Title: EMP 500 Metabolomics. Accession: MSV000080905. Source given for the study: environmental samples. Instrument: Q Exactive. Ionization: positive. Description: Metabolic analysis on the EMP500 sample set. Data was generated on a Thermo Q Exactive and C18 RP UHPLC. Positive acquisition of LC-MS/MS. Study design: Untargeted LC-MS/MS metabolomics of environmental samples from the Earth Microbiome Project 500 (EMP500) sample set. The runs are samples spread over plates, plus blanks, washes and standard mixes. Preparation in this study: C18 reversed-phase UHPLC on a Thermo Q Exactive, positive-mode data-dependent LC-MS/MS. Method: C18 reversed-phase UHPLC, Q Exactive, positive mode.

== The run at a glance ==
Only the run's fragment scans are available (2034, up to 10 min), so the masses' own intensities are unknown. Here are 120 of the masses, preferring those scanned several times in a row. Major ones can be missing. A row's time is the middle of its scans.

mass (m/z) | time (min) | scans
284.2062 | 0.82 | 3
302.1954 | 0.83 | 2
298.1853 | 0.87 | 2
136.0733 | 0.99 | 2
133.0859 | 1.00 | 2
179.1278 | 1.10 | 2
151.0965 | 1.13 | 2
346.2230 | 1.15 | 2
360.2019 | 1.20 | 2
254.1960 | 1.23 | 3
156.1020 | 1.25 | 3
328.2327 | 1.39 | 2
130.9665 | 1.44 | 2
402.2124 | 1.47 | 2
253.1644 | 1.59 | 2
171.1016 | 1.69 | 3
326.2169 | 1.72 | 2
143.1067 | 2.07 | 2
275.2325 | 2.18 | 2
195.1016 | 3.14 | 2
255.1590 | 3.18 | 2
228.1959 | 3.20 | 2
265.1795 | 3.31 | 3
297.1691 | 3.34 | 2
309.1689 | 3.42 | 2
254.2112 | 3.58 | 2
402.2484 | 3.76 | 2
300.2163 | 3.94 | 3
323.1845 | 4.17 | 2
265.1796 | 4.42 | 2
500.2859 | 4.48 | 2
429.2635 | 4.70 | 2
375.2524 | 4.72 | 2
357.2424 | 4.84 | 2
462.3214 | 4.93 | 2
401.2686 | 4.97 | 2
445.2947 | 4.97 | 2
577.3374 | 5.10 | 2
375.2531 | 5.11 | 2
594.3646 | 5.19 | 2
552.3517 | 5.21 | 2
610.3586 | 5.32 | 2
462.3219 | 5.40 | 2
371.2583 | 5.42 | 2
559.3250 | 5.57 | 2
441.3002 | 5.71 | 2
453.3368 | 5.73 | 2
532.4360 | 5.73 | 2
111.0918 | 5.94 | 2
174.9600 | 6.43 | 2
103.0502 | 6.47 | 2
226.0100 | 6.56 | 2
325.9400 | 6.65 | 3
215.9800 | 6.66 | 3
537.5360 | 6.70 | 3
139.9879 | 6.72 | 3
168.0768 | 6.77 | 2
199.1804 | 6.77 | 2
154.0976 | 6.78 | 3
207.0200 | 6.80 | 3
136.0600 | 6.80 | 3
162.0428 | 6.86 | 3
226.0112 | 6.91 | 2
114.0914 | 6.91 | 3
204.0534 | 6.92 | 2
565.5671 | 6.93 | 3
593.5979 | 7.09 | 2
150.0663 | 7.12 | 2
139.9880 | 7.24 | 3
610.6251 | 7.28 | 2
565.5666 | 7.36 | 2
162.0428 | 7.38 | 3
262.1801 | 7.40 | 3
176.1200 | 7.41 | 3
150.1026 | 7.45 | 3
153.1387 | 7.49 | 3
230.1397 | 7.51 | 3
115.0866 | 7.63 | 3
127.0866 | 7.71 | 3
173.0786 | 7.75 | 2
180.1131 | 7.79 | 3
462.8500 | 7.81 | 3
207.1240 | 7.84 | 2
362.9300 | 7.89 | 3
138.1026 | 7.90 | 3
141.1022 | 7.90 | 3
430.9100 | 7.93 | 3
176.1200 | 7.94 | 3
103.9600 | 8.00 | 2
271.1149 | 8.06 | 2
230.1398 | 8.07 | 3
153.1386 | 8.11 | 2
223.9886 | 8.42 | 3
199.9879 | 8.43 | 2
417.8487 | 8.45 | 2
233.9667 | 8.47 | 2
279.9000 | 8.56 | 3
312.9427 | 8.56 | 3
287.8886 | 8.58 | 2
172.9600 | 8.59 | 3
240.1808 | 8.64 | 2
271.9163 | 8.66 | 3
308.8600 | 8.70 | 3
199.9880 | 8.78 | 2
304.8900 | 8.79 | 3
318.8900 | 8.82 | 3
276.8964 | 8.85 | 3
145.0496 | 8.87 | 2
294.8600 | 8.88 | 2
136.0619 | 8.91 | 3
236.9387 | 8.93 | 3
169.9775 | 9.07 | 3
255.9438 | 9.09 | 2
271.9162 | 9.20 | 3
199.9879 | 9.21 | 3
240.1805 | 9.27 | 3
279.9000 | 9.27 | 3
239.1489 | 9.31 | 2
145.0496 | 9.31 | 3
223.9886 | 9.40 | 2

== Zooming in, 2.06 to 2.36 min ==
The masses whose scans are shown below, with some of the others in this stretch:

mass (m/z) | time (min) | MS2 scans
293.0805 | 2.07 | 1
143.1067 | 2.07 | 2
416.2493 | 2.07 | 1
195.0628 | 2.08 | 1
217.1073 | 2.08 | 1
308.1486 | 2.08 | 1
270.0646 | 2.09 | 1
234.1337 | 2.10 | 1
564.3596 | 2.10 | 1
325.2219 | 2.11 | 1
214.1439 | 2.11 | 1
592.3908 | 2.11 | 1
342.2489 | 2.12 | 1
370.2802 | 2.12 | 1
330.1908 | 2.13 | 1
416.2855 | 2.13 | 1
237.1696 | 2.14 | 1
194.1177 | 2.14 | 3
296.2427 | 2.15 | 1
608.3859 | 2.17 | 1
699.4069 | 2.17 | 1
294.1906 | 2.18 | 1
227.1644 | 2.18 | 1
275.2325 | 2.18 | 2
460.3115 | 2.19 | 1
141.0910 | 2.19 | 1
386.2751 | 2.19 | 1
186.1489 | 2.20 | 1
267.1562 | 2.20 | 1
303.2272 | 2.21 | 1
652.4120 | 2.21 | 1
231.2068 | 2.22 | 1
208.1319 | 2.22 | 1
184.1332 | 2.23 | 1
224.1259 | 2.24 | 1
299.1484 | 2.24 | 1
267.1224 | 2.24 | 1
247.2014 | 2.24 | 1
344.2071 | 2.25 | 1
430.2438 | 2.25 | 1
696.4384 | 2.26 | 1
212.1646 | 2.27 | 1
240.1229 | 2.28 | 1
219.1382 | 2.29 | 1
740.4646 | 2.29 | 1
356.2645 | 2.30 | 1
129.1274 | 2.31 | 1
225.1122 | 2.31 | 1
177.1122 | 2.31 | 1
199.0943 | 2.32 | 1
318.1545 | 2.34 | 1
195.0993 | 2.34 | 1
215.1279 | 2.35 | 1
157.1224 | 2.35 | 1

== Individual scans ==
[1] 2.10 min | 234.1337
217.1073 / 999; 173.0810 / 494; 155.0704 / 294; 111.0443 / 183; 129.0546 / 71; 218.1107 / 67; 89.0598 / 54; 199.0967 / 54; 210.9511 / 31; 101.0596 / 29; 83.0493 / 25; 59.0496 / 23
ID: Composition C10H20NO5+; not identified further.
Peak assignments:
89.0598 C4H9O2+
111.0443 C6H7O2+
129.0546 C6H9O3+
155.0704 C8H11O3+
173.0810 C8H13O4+ (C2H7NO lost)
199.0967 C10H15O4+ (H2O + NH3 lost)
217.1073 C10H17O5+ (NH3 lost)

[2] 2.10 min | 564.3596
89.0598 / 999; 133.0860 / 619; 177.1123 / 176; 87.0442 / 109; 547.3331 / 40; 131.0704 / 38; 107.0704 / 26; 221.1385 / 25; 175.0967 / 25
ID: Level 2: dodecaethylene glycol | C24H50O13 | [M+NH4]+ | O(CCO)CCOCCOCCOCCOCCOCCOCCOCCOCCOCCOCCO. Class: Organic oxygen compounds > Organooxygen compounds.
Peak assignments:
87.0442 C4H7O2+
89.0598 C4H9O2+ from *CCOCCO
131.0704 C6H11O3+
133.0860 C6H13O3+ from *CCOCCOCCO
175.0967 C8H15O4+
177.1123 C8H17O4+ from *CCOCCOCCOCCO
221.1385 C10H21O5+ from *CCOCCOCCOCCOCCO
547.3331 C24H51O13+ (NH3 lost)

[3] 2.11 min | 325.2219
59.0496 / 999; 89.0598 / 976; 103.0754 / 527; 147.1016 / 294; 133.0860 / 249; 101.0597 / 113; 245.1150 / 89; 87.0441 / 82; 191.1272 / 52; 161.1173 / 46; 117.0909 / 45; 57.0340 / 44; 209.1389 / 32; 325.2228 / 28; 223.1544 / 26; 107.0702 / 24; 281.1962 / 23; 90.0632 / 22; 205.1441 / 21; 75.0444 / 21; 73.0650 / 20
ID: C15H33O7+; most likely C15H32O7 as [M+H]+. No structure assigned. Class: Organooxygen compounds.
Peak assignments:
57.0340 C3H5O+
59.0496 C3H7O+
87.0441 C4H7O2+
89.0598 C4H9O2+
101.0597 C5H9O2+
103.0754 C5H11O2+
117.0909 C6H13O2+
133.0860 C6H13O3+
147.1016 C7H15O3+
161.1173 C8H17O3+
191.1272 C9H19O4+
325.2228 precursor
Chance of each structure for C15H32O7 [M+H]+:
OCCCOCCCOCCCOCCOCCOCCO (in silico), p=0.06
CCOCCOCCOCCOCCOCCOCCOC, p=0.05
COCCOCCCOCCOCCOCCOCCOC (in silico), p=0.03
other, p=0.86

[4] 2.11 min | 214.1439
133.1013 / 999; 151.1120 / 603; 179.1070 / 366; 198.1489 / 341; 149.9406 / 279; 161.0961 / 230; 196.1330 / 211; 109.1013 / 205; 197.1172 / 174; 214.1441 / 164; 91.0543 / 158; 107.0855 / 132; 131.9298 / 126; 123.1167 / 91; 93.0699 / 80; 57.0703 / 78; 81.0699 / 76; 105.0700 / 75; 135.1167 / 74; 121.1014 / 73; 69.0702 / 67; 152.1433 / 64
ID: Composition C11H20NO3+; not identified further.
Peak assignments:
57.0703 C4H9+
69.0702 C5H9+
81.0699 C6H9+
91.0543 C7H7+
93.0699 C7H9+
105.0700 C8H9+
107.0855 C8H11+
109.1013 C8H13+
121.1014 C9H13+ (C2H7NO3 lost)
123.1167 C9H15+ (C2H5NO3 lost)
133.1013 C10H13+
135.1167 C10H15+ (CH5NO3 lost)
151.1120 C10H15O+ (CH5NO2 lost)
152.1433 C10H18N+ (CH2O3 lost)
161.0961 C11H13O+ (2 H2O + NH3 lost)
179.1070 C11H15O2+ (H2O + NH3 lost)
196.1330 C11H18NO2+ (H2O lost)
197.1172 C11H17O3+ (NH3 lost)
214.1441 precursor

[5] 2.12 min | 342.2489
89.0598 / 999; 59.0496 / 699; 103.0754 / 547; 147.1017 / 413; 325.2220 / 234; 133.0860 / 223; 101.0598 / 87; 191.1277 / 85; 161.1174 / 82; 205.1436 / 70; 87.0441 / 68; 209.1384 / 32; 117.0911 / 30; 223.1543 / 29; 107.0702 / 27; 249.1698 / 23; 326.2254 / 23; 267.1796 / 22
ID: Appears at about the same time as scan 3, and together they fit one molecule, C15H32O7, as [M+H]+ there and [M+NH4]+ here. The ion is then C15H36NO7+.
Peak assignments:
59.0496 C3H7O+
87.0441 C4H7O2+
89.0598 C4H9O2+
101.0598 C5H9O2+
103.0754 C5H11O2+
133.0860 C6H13O3+
147.1017 C7H15O3+
161.1174 C8H17O3+
325.2220 C15H33O7+ (NH3 lost)
Chance of each structure for C15H32O7 [M+NH4]+:
CCOCCOCCOCCOCCOCCOCCOC, p=0.11
COCCOCCCOCCOCCOCCOCCOC (in silico), p=0.08
OCCCOCCCOCCCOCCOCCOCCO (in silico), p=0.03
other, p=0.78

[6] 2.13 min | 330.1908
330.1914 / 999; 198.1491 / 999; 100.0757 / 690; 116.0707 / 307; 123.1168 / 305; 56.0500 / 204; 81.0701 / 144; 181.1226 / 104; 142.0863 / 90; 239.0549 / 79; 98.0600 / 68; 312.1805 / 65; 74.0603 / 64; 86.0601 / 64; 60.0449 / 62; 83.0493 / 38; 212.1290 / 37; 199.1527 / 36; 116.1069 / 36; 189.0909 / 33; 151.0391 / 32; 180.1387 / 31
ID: Composition C16H28NO6+; not identified further.
Peak assignments:
56.0500 C3H6N+
60.0449 C2H6NO+
74.0603 C3H8NO+
81.0701 C6H9+
86.0601 C4H8NO+
98.0600 C5H8NO+
100.0757 C5H10NO+
116.0707 C5H10NO2+
123.1168 C9H15+
142.0863 C7H12NO2+
181.1226 C11H17O2+
198.1491 C11H20NO2+
312.1805 C16H26NO5+ (H2O lost)
330.1914 precursor

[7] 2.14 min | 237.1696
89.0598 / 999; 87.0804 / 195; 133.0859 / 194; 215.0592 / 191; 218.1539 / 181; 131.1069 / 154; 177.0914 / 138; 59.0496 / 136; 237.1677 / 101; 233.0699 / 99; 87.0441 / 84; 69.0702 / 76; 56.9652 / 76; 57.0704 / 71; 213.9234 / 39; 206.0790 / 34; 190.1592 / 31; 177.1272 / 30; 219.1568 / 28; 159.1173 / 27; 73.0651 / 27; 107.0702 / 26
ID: C11H25O5+; most likely C11H24O5 as [M+H]+. No structure assigned. Class: Organooxygen compounds.
Peak assignments:
57.0704 C4H9+
59.0496 C3H7O+
69.0702 C5H9+
87.0441 C4H7O2+
87.0804 C5H11O+
89.0598 C4H9O2+
131.1069 C7H15O2+
133.0859 C6H13O3+
237.1677 precursor
Chance of each structure for C11H24O5 [M+H]+:
2-[2-[2-(2-propoxyethoxy)ethoxy]ethoxy]ethanol, CCCOCCOCCOCCOCCO, p=0.18
2-[2-[2-(2-propan-2-yloxyethoxy)ethoxy]ethoxy]ethanol, CC(C)OCCOCCOCCOCCO, p=0.11
2-[2-[2-(butoxymethoxy)ethoxy]ethoxy]ethanol, CCCCOCOCCOCCOCCO, p=0.05
2-[2-[2-(4-methoxybutoxy)ethoxy]ethoxy]ethanol, COCCCCOCCOCCOCCO, p=0.03
other, p=0.63

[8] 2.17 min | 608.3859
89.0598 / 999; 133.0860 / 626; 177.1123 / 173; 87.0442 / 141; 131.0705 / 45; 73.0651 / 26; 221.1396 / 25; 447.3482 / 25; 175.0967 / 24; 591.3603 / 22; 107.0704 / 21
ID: Level 3: C26H54O14 | [M+NH4]+ | HO-PEG13-OH or isomer | OCCOCCOCCOCCOCCOCCOCCOCCOCCOCCOCCOCCOCCO.
Peak assignments:
73.0651 C4H9O+
87.0442 C4H7O2+
89.0598 C4H9O2+
133.0860 C6H13O3+
177.1123 C8H17O4+
221.1396 C10H21O5+

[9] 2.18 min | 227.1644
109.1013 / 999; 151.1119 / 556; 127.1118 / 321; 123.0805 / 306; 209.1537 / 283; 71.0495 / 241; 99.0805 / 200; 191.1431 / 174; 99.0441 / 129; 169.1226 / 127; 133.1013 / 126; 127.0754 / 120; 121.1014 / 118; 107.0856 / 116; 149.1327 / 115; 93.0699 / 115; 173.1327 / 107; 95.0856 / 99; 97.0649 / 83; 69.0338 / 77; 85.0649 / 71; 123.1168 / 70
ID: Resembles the [M+H]+ spectrum of 7-methylidene-10-oxo-4-propan-2-ylundec-5-enoic acid (C=C(C=CC(CCC(=O)O)C(C)C)CCC(C)=O, m/z 253.1798); the precursor differs by -C2H2. 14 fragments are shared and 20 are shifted. That gives C13H22O3 ([M+H]+). Treat the relationship as a lead only.
Peak assignments:
71.0495 C4H7O+
85.0649 C5H9O+
93.0699 C7H9+
95.0856 C7H11+
97.0649 C6H9O+
99.0441 C5H7O2+
107.0856 C8H11+
109.1013 C8H13+
121.1014 C9H13+
123.0805 C8H11O+
123.1168 C9H15+
127.0754 C7H11O2+
127.1118 C8H15O+
133.1013 C10H13+
149.1327 C11H17+ (C2H6O3 lost)
151.1119 C10H15O+ (C3H8O2 lost)
169.1226 C10H17O2+ (C3H6O lost)
173.1327 C13H17+ (3 H2O lost)
191.1431 C13H19O+ (2 H2O lost)
209.1537 C13H21O2+ (H2O lost)

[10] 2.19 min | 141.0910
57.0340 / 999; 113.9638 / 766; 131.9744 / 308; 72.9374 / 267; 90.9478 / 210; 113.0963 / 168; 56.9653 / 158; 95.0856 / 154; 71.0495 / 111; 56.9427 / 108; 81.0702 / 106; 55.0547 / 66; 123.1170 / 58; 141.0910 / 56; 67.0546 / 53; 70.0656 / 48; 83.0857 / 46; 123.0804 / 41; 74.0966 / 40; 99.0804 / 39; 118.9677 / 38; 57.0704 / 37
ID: Composition C8H13O2+; not identified further. Much of the strong signal is not assigned to this ion.

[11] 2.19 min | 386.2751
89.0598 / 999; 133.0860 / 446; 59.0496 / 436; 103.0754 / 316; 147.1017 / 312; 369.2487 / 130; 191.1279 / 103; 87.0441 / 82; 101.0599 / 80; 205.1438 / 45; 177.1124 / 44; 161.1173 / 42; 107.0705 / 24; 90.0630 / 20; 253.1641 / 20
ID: C17H40NO8+; most likely C17H36O8 as [M+NH4]+. No structure assigned. Class: Organooxygen compounds.
Peak assignments:
59.0496 C3H7O+
87.0441 C4H7O2+
89.0598 C4H9O2+
101.0599 C5H9O2+
103.0754 C5H11O2+
133.0860 C6H13O3+
147.1017 C7H15O3+
161.1173 C8H17O3+
177.1124 C8H17O4+
191.1279 C9H19O4+
205.1438 C10H21O4+
369.2487 C17H37O8+ (NH3 lost)

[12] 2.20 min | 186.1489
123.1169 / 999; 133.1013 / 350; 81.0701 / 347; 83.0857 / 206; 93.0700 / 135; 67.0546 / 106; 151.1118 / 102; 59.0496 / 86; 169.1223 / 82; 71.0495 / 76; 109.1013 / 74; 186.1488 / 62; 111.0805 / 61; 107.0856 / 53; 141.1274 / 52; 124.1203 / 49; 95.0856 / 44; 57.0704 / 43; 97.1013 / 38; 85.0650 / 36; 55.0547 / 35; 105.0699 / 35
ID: Composition C10H20NO2+; not identified further.
Peak assignments:
57.0704 C4H9+
59.0496 C3H7O+
67.0546 C5H7+
71.0495 C4H7O+
81.0701 C6H9+
83.0857 C6H11+
93.0700 C7H9+
95.0856 C7H11+ (C3H9NO2 lost)
107.0856 C8H11+
109.1013 C8H13+ (C2H7NO2 lost)
111.0805 C7H11O+ (C3H9NO lost)
123.1169 C9H15+ (CH5NO2 lost)
133.1013 C10H13+ (2 H2O + NH3 lost)
141.1274 C9H17O+ (CH3NO lost)
151.1118 C10H15O+ (H2O + NH3 lost)
169.1223 C10H17O2+ (NH3 lost)
186.1488 precursor

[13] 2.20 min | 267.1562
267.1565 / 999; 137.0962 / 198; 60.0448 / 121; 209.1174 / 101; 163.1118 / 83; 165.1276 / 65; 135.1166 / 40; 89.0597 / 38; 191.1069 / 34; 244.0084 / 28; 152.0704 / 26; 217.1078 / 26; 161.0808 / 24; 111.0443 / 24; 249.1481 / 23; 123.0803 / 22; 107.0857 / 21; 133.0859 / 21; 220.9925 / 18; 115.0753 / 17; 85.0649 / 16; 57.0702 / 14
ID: Best ion formula, uncertain: C13H24NaO4+. This scan alone may not settle the call.
Peak assignments:
57.0702 C4H9+
85.0649 C5H9O+
89.0597 C4H9O2+
107.0857 C8H11+
111.0443 C6H7O2+
115.0753 C6H11O2+
123.0803 C8H11O+
133.0859 C6H13O3+
135.1166 C10H15+
137.0962 C9H13O+
161.0808 C7H13O4+
163.1118 C11H15O+
165.1276 C11H17O+
267.1565 precursor
Chance of each structure for C13H24O4 [M+Na]+:
2-[7-(1,3-dioxolan-2-yl)heptan-2-yl]-1,3-dioxolane, CC(CCCCCC1OCCO1)C1OCCO1, p=0.12
2-[7-(1,3-dioxolan-2-yl)heptyl]-1,3-dioxolane, C(CCCC1OCCO1)CCCC1OCCO1, p=0.04
other, p=0.84

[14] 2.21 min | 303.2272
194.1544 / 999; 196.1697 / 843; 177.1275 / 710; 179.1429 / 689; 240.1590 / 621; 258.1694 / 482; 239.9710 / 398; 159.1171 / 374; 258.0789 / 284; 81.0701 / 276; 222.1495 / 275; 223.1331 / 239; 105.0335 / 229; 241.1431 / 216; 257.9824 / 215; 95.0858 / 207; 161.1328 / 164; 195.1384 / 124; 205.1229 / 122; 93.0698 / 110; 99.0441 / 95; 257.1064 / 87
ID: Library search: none. Candidate ion formulas, none certain: C15H31N2O4+ 0.24. Losses from the precursor: C2H7N to 258.1694. Low-mass fragments fit 95.0858 C7H11+, 93.0698 C7H9+, 81.0701 C6H9+.

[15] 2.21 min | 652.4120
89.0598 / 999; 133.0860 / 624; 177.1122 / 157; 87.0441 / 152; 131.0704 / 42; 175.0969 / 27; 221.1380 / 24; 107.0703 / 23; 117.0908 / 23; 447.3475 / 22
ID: C28H58O15, [M+NH4]+: HO-PEG14-OH or an isomer (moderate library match). C(COCCOCCOCCOCCOCCOCCOCCOCCOCCOCCOCCOCCO)OCCO.
Peak assignments:
87.0441 C4H7O2+
89.0598 C4H9O2+
117.0908 C6H13O2+
131.0704 C6H11O3+
133.0860 C6H13O3+
175.0969 C8H15O4+
177.1122 C8H17O4+
221.1380 C10H21O5+

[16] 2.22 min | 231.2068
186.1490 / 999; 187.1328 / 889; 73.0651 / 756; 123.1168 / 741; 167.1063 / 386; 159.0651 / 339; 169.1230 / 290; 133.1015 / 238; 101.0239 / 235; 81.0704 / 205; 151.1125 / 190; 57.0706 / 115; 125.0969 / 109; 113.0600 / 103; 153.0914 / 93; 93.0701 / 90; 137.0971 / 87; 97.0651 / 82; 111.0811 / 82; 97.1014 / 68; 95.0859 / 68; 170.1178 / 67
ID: Best ion formula, uncertain: C12H27N2O2+.
Peak assignments:
57.0706 C4H9+
73.0651 C4H9O+
81.0704 C6H9+
93.0701 C7H9+
95.0859 C7H11+
97.0651 C6H9O+
97.1014 C7H13+
111.0811 C7H11O+
113.0600 C6H9O2+
123.1168 C9H15+
125.0969 C8H13O+
186.1490 C10H20NO2+ (C2H7N lost)

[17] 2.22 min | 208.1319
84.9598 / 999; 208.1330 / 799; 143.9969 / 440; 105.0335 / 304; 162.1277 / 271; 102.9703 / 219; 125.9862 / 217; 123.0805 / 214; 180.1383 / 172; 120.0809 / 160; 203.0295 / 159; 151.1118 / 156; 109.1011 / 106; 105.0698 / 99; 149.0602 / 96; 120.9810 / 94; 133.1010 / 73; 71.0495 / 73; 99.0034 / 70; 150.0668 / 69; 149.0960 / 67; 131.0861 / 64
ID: Best ion formula, uncertain: C12H18NO2+. This ion alone may not settle the call.

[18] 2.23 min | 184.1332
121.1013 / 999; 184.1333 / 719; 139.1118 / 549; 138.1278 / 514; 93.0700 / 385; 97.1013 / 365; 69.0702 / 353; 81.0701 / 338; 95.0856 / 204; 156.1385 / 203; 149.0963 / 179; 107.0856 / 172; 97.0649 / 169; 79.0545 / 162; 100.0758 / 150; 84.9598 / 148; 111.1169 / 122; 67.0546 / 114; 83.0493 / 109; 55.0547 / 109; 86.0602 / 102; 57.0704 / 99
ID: Composition C10H18NO2+; not identified further.
Peak assignments:
55.0547 C4H7+
57.0704 C4H9+
67.0546 C5H7+
69.0702 C5H9+
79.0545 C6H7+
81.0701 C6H9+
83.0493 C5H7O+
86.0602 C4H8NO+ (C6H10O lost)
93.0700 C7H9+ (C3H9NO2 lost)
95.0856 C7H11+ (C3H7NO2 lost)
97.0649 C6H9O+ (C4H9NO lost)
97.1013 C7H13+ (C3H5NO2 lost)
100.0758 C5H10NO+ (C5H8O lost)
107.0856 C8H11+ (C2H7NO2 lost)
111.1169 C8H15+ (C2H3NO2 lost)
121.1013 C9H13+ (CH5NO2 lost)
138.1278 C9H16N+ (CH2O2 lost)
139.1118 C9H15O+ (CH3NO lost)
149.0963 C10H13O+ (H2O + NH3 lost)
156.1385 C9H18NO+ (CO lost)
184.1333 precursor

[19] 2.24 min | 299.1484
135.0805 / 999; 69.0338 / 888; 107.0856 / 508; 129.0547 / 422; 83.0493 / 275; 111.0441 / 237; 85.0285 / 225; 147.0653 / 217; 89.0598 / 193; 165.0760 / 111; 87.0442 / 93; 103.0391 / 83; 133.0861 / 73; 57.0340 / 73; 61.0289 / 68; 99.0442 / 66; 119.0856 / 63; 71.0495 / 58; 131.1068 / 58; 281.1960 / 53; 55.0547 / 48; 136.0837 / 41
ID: C15H23O6+; most likely C15H22O6 as [M+H]+. No structure assigned.
Peak assignments:
55.0547 C4H7+
57.0340 C3H5O+
61.0289 C2H5O2+
69.0338 C4H5O+
71.0495 C4H7O+
83.0493 C5H7O+
85.0285 C4H5O2+
87.0442 C4H7O2+
89.0598 C4H9O2+
99.0442 C5H7O2+
103.0391 C4H7O3+
107.0856 C8H11+
111.0441 C6H7O2+
119.0856 C9H11+
129.0547 C6H9O3+
131.1068 C7H15O2+
133.0861 C6H13O3+
135.0805 C9H11O+
147.0653 C6H11O4+
165.0760 C6H13O5+
Chance of each structure for C15H22O6 [M+H]+:
Cc1ccc(C2OCC(O)C(C(O)C(O)CO)O2)cc1C, p=0.14
Cc1ccc(C2OC(CO)C(O)C(C(O)CO)O2)cc1C, p=0.11
Cc1ccc(C2OCC(O)C(C(O)C(O)CO)O2)c(C)c1, p=0.05
other, p=0.70

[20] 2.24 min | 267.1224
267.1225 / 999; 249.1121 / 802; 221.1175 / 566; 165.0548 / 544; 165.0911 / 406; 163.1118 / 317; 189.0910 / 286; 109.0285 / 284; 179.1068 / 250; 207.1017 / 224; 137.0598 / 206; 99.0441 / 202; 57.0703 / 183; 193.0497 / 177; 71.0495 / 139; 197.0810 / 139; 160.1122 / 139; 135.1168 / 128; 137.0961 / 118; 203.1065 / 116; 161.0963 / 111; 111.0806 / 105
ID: Composition C14H19O5+; not identified further.
Peak assignments:
57.0703 C4H9+
71.0495 C4H7O+
99.0441 C5H7O2+
109.0285 C6H5O2+
111.0806 C7H11O+
135.1168 C10H15+
137.0598 C8H9O2+
137.0961 C9H13O+
161.0963 C11H13O+
163.1118 C11H15O+
165.0548 C9H9O3+
165.0911 C10H13O2+
179.1068 C11H15O2+ (C3H4O3 lost)
189.0910 C12H13O2+ (C2H6O3 lost)
193.0497 C10H9O4+ (C4H10O lost)
197.0810 C10H13O4+ (C4H6O lost)
203.1065 C13H15O2+ (CH2O2 + H2O lost)
207.1017 C12H15O3+ (C2H4O2 lost)
221.1175 C13H17O3+ (CH2O2 lost)
249.1121 C14H17O4+ (H2O lost)
267.1225 precursor

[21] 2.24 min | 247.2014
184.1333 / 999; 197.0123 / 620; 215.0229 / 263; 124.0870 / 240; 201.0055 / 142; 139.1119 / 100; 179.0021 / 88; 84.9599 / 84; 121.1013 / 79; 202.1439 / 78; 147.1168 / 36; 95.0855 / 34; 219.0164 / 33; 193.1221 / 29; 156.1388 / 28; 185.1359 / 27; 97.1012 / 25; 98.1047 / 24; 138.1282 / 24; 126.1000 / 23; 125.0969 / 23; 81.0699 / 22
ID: Best ion formula, uncertain: C12H27N2O3+. This ion alone may not settle the call.

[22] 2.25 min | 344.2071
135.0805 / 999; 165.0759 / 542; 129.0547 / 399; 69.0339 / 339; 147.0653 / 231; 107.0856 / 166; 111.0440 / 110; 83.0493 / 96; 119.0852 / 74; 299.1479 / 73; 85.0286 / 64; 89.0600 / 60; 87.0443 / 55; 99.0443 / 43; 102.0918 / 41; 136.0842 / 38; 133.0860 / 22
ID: Best ion formula, uncertain: C17H30NO6+.
Peak assignments:
69.0339 C4H5O+
83.0493 C5H7O+
85.0286 C4H5O2+
87.0443 C4H7O2+
89.0600 C4H9O2+
99.0443 C5H7O2+
107.0856 C8H11+
111.0440 C6H7O2+
119.0852 C9H11+
129.0547 C6H9O3+
135.0805 C9H11O+
147.0653 C6H11O4+
165.0759 C6H13O5+
299.1479 C15H23O6+ (C2H7N lost)

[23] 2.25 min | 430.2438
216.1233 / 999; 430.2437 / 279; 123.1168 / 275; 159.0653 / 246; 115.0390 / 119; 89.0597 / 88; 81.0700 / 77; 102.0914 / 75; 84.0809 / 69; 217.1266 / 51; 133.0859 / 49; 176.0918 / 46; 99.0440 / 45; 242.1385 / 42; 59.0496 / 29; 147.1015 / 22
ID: [M+H]+ of C21H35NO8, probably COC(=O)CCC(=O)OCCN1C(C)(C)CC(OC(=O)CCC(=O)OC)CC1(C)C. Class: Carboxylic acids and derivatives.
Peak assignments:
81.0700 C6H9+
84.0809 C5H10N+ tetrahydropyridinium (piperidine type)
89.0597 C4H9O2+ from *CCC(=O)OC
99.0440 C5H7O2+
102.0914 C5H12NO+
115.0390 C5H7O3+ from *C(=O)CCC(=O)OC
123.1168 C9H15+
133.0859 C6H13O3+
159.0653 C7H11O4+ from *CCOC(=O)CCC(=O)OC
176.0918 C7H14NO4+
216.1233 C10H18NO4+
242.1385 C12H20NO4+
430.2437 precursor
Chance of each structure for C21H35NO8 [M+H]+:
COC(=O)CCC(=O)OCCN1C(C)(C)CC(OC(=O)CCC(=O)OC)CC1(C)C, p=0.78
other, p=0.22

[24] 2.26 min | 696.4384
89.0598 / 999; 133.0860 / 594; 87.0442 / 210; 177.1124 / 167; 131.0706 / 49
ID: [M+NH4]+ of C30H62O16, probably HO-PEG15-OH, OCCOCCOCCOCCOCCOCCOCCOCCOCCOCCOCCOCCOCCOCCOCCO. Class: Organooxygen compounds.
Peak assignments:
87.0442 C4H7O2+
89.0598 C4H9O2+ from *CCOCCO
131.0706 C6H11O3+
133.0860 C6H13O3+ from *CCOCCOCCO
177.1124 C8H17O4+ from *CCOCCOCCOCCO
Chance of each structure for C30H62O16 [M+NH4]+:
HO-PEG15-OH, OCCOCCOCCOCCOCCOCCOCCOCCOCCOCCOCCOCCOCCOCCOCCO, p=0.89
other, p=0.11

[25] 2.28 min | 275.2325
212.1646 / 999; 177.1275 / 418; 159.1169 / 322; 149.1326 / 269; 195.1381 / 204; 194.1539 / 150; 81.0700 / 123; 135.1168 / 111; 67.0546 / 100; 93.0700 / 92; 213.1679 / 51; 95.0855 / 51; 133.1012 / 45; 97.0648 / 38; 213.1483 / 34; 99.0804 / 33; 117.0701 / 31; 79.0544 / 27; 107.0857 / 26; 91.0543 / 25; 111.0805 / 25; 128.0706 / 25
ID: Best ion formula, uncertain: C14H31N2O3+. This ion alone may not settle the call.
Peak assignments:
67.0546 C5H7+
81.0700 C6H9+
93.0700 C7H9+
95.0855 C7H11+
133.1012 C10H13+
135.1168 C10H15+
149.1326 C11H17+
194.1539 C12H20NO+
212.1646 C12H22NO2+

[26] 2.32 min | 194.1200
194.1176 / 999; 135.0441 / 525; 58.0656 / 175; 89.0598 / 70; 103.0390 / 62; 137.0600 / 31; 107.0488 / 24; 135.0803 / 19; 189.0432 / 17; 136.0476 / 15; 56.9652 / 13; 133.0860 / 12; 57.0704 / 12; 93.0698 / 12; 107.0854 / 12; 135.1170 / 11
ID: C11H16NO2+; most likely C11H15NO2 as [M+H]+. No structure assigned.
Peak assignments:
58.0656 C3H8N+
107.0488 C7H7O+ (C4H9NO lost)
135.0441 C8H7O2+ (C3H9N lost)
137.0600 C8H9O2+ (C3H7N lost)
194.1176 precursor
Chance of each structure for C11H15NO2 [M+H]+:
Butyl 4-aminobenzoate, CCCCOC(=O)c1ccc(N)cc1, p=0.20
pentyl pyridine-4-carboxylate, CCCCCOC(=O)c1ccncc1, p=0.04
other, p=0.76

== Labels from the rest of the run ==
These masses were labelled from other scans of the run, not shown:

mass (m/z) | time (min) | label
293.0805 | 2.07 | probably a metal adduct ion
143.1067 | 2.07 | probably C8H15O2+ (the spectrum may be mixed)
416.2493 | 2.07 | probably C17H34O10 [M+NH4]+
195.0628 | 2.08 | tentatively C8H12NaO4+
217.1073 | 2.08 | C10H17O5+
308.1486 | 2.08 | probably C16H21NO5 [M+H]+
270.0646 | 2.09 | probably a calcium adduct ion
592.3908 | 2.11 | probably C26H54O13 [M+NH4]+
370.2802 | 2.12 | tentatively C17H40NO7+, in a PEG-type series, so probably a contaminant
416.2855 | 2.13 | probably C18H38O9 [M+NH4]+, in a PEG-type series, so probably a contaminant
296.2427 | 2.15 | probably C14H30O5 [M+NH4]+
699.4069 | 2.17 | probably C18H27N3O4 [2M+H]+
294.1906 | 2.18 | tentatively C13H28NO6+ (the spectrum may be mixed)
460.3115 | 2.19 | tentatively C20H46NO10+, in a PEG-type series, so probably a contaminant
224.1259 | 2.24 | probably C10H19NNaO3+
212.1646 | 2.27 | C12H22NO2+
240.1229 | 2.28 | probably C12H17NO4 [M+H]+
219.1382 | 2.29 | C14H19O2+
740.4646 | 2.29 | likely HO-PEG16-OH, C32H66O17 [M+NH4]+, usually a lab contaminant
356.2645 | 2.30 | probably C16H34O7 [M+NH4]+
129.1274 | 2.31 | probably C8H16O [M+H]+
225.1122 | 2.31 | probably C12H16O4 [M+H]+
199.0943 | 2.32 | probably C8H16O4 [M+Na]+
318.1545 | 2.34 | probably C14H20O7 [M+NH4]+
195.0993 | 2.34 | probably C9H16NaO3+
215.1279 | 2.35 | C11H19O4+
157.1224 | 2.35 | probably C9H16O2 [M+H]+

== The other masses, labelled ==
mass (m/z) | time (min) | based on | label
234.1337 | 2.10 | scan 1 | C10H20NO5+
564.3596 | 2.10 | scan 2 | putatively dodecaethylene glycol, C24H50O13 [M+NH4]+, usually a lab contaminant
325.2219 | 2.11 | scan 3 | probably C15H32O7 [M+H]+
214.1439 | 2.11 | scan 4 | C11H20NO3+
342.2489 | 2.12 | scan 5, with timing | probably [M+NH4]+ of the molecule that gives 325.2219 (C15H32O7)
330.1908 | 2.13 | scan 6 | C16H28NO6+
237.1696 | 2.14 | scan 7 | probably C11H24O5 [M+H]+
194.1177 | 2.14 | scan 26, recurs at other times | probably C11H15NO2 [M+H]+ (perhaps background, or a peak's tail)
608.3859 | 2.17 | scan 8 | tentatively HO-PEG13-OH or an isomer, C26H54O14 [M+NH4]+, usually a lab contaminant
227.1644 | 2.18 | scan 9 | probably C13H22O3 [M+H]+
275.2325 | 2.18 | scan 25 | tentatively C14H31N2O3+
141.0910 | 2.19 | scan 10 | probably C8H13O2+ (the spectrum may be mixed)
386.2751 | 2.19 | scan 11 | probably C17H36O8 [M+NH4]+
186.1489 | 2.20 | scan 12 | C10H20NO2+
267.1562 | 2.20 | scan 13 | tentatively C13H24NaO4+
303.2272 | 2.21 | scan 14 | unlabelled
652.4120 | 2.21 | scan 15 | tentatively HO-PEG14-OH or an isomer, C28H58O15 [M+NH4]+, usually a lab contaminant
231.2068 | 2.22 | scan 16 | tentatively C12H27N2O2+
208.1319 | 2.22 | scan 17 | tentatively C12H18NO2+
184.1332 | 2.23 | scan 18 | C10H18NO2+
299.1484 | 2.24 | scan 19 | probably C15H22O6 [M+H]+
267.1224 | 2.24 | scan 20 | C14H19O5+
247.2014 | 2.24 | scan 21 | tentatively C12H27N2O3+
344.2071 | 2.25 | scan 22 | tentatively C17H30NO6+
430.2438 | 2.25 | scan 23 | likely COC(=O)CCC(=O)OCCN1C(C)(C)CC(OC(=O)CCC(=O)OC)CC1(C)C, C21H35NO8 [M+H]+, usually a lab contaminant
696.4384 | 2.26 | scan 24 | likely HO-PEG15-OH, C30H62O16 [M+NH4]+, usually a lab contaminant
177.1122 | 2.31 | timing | probably [M+H]+ of the molecule that gives 199.0943 (C8H16O4)

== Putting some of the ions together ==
- At 2.11 min, 2 masses probably come from one molecule, C15H32O7: 325.2219 [M+H]+ and 342.2489 [M+NH4]+.
- At 2.32 min, 2 masses probably come from one molecule, C8H16O4: 199.0943 [M+Na]+ and 177.1122 [M+H]+.